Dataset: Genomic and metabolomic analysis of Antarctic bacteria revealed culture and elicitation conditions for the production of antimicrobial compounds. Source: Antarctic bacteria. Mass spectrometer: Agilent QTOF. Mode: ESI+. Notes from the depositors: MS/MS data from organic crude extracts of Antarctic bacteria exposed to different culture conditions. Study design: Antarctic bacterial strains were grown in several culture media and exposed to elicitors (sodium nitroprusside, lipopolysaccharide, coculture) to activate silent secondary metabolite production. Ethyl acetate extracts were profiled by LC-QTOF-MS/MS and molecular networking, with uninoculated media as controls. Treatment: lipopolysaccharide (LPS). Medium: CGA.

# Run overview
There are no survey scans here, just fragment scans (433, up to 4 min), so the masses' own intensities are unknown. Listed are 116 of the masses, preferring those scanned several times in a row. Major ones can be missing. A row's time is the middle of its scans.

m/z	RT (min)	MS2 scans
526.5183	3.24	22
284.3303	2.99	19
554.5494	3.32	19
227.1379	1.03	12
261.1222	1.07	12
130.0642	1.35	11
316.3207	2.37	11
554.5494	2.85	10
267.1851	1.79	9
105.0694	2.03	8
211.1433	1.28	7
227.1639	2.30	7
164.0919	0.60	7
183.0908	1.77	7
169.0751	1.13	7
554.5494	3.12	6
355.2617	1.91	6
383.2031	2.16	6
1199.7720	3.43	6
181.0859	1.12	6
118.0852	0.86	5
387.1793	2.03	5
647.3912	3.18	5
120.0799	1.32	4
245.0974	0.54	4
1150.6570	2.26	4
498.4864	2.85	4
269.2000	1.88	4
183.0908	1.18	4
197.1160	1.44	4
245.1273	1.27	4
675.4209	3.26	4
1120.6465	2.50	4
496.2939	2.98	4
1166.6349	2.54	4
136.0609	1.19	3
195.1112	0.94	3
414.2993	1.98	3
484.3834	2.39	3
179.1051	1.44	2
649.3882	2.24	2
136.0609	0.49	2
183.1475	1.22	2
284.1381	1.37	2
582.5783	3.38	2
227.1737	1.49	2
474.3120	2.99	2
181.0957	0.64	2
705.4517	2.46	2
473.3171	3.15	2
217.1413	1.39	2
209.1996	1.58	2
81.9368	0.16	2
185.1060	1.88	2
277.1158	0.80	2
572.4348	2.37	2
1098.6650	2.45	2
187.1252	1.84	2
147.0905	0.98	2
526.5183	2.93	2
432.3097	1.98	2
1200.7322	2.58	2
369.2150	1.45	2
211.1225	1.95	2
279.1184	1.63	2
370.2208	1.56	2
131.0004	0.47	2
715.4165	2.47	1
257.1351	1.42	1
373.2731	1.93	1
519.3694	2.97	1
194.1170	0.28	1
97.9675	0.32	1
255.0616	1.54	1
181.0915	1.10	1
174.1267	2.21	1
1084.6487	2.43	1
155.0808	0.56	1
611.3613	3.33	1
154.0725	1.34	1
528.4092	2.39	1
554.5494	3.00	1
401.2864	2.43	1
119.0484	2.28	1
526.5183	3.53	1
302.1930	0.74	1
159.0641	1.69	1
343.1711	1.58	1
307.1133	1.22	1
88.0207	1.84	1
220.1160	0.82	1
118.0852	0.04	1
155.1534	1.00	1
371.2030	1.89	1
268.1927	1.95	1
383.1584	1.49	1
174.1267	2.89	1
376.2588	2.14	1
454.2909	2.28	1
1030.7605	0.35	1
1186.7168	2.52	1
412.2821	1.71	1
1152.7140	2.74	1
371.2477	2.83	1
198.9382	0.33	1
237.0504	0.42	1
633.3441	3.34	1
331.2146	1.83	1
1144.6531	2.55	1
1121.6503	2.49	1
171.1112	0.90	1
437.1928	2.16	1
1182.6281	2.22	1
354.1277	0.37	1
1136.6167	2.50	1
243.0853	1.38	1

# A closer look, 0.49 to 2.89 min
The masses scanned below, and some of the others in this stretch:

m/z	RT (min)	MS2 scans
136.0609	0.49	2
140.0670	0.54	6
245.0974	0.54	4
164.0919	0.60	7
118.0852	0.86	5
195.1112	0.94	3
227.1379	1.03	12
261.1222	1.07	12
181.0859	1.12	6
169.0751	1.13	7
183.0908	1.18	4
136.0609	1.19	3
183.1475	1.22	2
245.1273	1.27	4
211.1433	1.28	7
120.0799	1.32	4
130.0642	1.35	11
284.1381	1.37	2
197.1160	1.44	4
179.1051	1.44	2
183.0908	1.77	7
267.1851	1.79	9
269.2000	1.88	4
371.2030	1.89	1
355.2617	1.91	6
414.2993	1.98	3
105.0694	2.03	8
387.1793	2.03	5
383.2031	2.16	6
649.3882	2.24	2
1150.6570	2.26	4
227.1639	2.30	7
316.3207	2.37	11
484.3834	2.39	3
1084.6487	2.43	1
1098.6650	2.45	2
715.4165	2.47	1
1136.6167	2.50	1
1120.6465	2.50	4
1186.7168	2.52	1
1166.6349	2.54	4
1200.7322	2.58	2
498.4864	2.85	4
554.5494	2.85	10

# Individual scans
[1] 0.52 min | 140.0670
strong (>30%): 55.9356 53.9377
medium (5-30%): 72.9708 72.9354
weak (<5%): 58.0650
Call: The ion is C5H11NNaO2+. Another ion of the same compound would help confirm this. Some main peaks are unassigned, so the spectrum may be mixed.

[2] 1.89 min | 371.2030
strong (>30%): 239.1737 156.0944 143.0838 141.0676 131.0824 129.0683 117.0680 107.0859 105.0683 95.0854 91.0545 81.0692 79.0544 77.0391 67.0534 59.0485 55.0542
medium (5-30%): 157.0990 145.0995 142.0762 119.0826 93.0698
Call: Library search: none. Candidate ion formulas, none certain: C17H32NaO7+, score 0.09. Low-mass fragments fit 107.0859 C8H11+, 95.0854 C7H11+, 93.0698 C7H9+, 91.0545 C7H7+, 79.0544 C6H7+, 77.0391 C6H5+, 59.0485 C3H7O+, 55.0542 C4H7+. Commonly read as 91.0545 (benzyl or tropylium), though other structures fit.

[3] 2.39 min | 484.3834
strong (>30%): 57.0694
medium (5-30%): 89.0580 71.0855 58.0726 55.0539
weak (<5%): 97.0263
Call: C24H54NO8+; most likely C24H50O8 as [M+NH4]+. No structure assigned. Confidence 0.90. Likely class: Organooxygen compounds.
Peak formulas, by exact mass:
- m/z 89.0580 C4H9O2+
- m/z 71.0855 C5H11+
- m/z 57.0694 C4H9+
- m/z 55.0539 C4H7+
Ranked candidates for C24H50O8 [M+NH4]+:
- 0.50 CCCCCCCCCCOCCOCCOCCOCCOCCOCCOCCO
- 0.05 CC(C)CCCCCCCOCCOCCOCCOCCOCCOCCOCCO
- 0.04 CCCCCCCCOCCOCCOCCOCCOCCOCCOCCOCC
- 0.41 none of these

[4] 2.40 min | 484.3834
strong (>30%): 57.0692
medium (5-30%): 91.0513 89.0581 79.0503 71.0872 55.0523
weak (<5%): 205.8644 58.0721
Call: Tentatively CCCCCCCCCCOCCOCCOCCOCCOCCOCCOCCO or a related isomer (C24H50O8, [M+NH4]+). This scan alone may not settle the call. Confidence 0.54.
Peak formulas, by exact mass:
- m/z 89.0581 C4H9O2+
- m/z 57.0692 C4H9+

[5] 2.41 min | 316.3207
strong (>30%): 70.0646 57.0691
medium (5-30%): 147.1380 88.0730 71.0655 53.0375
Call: Tentatively 2-[2-hydroxyethyl(pentadecyl)amino]ethanol, CCCCCCCCCCCCCCCN(CCO)CCO or a related isomer (C19H41NO2, [M+H]+). Confidence 0.53. Likely class: Organonitrogen compounds.
Peak formulas, by exact mass:
- m/z 147.1380 C8H19O2+
- m/z 70.0646 C4H8N+
- m/z 57.0691 C4H9+
- m/z 53.0375 C4H5+

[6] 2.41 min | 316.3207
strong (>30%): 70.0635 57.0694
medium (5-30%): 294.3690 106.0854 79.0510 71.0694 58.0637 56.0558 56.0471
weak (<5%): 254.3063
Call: Tentatively 2-[2-hydroxyethyl(pentadecyl)amino]ethanol, CCCCCCCCCCCCCCCN(CCO)CCO or a related isomer (C19H41NO2, [M+H]+). Confidence 0.51. Likely class: Organonitrogen compounds. This scan alone may not settle the call.
Peak formulas, by exact mass:
- m/z 106.0854 C4H12NO2+
- m/z 70.0635 C4H8N+
- m/z 58.0637 C3H8N+
- m/z 57.0694 C4H9+

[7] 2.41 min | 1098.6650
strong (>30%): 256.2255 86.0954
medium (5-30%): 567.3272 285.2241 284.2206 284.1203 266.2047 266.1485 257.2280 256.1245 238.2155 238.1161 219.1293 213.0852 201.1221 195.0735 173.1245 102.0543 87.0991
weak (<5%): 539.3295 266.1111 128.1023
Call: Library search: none. No confident formula. Low-mass fragments fit 102.0543 C4H8NO2+, 86.0954 C5H12N+. Commonly read as 86.0954 (leucine or isoleucine immonium), though other structures fit.

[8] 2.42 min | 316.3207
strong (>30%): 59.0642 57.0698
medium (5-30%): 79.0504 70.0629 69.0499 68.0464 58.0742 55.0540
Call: The ion is C19H42NO2+. Confidence 0.98. Likely class: Organonitrogen compounds. This scan alone may not settle the call.
Peak formulas, by exact mass:
- m/z 57.0698 C4H9+
- m/z 55.0540 C4H7+

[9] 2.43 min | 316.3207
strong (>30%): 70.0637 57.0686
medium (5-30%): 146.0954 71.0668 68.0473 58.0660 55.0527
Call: Tentatively 2-[2-hydroxyethyl(pentadecyl)amino]ethanol, CCCCCCCCCCCCCCCN(CCO)CCO or a related isomer (C19H41NO2, [M+H]+). Confidence 0.53. Likely class: Organonitrogen compounds.
Peak formulas, by exact mass:
- m/z 70.0637 C4H8N+
- m/z 58.0660 C3H8N+
- m/z 57.0686 C4H9+
- m/z 55.0527 C4H7+

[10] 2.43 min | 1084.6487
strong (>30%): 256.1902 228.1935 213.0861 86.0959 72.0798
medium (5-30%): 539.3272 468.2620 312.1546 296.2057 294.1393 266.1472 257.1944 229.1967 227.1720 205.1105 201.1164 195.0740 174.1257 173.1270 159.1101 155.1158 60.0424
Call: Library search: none. No confident formula. Low-mass fragments fit 86.0959 C5H12N+, 72.0798 C4H10N+. Commonly read as 86.0959 (leucine or isoleucine immonium), though other structures fit.

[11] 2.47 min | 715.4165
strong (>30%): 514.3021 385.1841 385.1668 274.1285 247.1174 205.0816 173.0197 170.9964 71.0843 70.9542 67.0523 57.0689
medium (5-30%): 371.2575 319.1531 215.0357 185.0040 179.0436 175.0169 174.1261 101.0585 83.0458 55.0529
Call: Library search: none. No confident formula. Low-mass fragments fit 71.0843 C5H11+, 57.0689 C4H9+, 55.0529 C4H7+.

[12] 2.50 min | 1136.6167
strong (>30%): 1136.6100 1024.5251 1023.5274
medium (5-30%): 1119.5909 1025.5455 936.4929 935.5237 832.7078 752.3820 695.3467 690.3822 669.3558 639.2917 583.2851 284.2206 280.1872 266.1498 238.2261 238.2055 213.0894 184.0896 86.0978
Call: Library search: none. No confident formula. Neutral losses: NH3 to 1119.5909. Low-mass fragments fit 86.0978 C5H12N+. Commonly read as 86.0978 (leucine or isoleucine immonium), though other structures fit.

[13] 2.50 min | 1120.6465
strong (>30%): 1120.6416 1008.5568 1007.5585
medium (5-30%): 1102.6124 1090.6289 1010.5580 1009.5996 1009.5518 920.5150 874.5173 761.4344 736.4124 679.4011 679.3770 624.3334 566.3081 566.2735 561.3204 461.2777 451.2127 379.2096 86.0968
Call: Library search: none. No confident formula. Neutral losses: CH2O to 1090.6289. Low-mass fragments fit 86.0968 C5H12N+. Commonly read as 86.0968 (leucine or isoleucine immonium), though other structures fit.

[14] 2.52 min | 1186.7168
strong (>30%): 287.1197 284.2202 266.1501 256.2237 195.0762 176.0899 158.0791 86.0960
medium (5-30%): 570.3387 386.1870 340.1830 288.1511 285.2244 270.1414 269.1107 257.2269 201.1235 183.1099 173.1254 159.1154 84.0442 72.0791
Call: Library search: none. No confident formula. Low-mass fragments fit 86.0960 C5H12N+, 84.0442 C4H6NO+, 72.0791 C4H10N+. Commonly read as 86.0960 (leucine or isoleucine immonium), 84.0442 (glutamate or glutamine fragment), though other structures fit.

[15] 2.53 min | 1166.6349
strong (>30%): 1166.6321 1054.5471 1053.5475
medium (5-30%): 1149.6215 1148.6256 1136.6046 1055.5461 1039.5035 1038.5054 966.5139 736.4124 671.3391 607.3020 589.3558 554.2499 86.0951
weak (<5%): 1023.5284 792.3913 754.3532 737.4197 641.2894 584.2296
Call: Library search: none. No confident formula. Neutral losses: H2O to 1148.6256. Low-mass fragments fit 86.0951 C5H12N+.

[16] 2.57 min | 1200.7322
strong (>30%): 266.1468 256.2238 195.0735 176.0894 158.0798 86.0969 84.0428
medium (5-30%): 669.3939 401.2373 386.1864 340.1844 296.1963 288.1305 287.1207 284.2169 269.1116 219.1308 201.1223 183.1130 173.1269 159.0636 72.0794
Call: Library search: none. No confident formula. Low-mass fragments fit 86.0969 C5H12N+, 72.0794 C4H10N+. Commonly read as 86.0969 (leucine or isoleucine immonium), though other structures fit.

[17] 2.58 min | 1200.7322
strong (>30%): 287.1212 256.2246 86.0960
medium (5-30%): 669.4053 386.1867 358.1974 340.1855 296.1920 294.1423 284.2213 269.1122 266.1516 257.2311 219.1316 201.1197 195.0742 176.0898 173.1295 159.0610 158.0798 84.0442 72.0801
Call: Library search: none. No confident formula. Low-mass fragments fit 86.0960 C5H12N+, 84.0442 C4H6NO+, 72.0801 C4H10N+. Commonly read as 86.0960 (leucine or isoleucine immonium), though other structures fit.

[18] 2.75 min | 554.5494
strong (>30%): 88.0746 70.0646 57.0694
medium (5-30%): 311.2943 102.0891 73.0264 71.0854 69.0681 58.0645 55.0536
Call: Ion formula probably C35H72NO3+. Confidence 0.88.
Peak formulas, by exact mass:
- m/z 311.2943 C20H39O2+
- m/z 71.0854 C5H11+
- m/z 69.0681 C5H9+
- m/z 57.0694 C4H9+
- m/z 55.0536 C4H7+

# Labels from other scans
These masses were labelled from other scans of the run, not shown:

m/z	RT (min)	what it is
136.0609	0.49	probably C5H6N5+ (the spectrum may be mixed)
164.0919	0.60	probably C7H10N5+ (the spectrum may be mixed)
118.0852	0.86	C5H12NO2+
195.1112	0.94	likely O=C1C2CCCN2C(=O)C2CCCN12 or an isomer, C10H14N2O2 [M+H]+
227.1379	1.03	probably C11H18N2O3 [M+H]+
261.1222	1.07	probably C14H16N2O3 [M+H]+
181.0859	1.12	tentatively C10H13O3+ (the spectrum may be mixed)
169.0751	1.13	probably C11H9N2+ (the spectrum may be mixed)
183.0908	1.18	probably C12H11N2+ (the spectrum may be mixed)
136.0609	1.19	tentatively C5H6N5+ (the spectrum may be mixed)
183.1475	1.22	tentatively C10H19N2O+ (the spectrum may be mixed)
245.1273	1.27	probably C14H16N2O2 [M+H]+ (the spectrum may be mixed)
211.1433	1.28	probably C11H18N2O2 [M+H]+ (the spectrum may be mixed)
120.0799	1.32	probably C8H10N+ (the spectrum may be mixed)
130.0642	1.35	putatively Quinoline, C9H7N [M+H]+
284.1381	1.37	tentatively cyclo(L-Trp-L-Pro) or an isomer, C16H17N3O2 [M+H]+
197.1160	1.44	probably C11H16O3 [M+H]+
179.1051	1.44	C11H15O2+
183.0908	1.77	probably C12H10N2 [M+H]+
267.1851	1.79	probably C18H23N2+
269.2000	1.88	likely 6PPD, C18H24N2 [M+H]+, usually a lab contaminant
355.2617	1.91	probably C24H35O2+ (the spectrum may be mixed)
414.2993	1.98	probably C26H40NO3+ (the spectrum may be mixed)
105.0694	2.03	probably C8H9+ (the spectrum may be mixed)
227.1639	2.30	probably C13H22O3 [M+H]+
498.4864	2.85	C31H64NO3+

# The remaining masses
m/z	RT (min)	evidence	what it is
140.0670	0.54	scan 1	probably C5H11NNaO2+ (the spectrum may be mixed)
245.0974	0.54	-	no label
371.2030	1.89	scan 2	no label
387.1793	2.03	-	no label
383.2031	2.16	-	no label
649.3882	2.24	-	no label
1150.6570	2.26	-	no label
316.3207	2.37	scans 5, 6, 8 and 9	tentatively 2-[2-hydroxyethyl(pentadecyl)amino]ethanol or an isomer, C19H41NO2 [M+H]+, usually a lab contaminant
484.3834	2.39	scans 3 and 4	tentatively CCCCCCCCCCOCCOCCOCCOCCOCCOCCOCCO or an isomer, C24H50O8 [M+NH4]+, usually a lab contaminant
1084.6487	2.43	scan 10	no label
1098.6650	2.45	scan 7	no label
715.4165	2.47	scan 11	no label
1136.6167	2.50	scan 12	no label
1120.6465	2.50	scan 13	no label
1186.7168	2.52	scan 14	no label
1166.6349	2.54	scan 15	no label
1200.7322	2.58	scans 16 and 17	no label
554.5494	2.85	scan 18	tentatively C35H72NO3+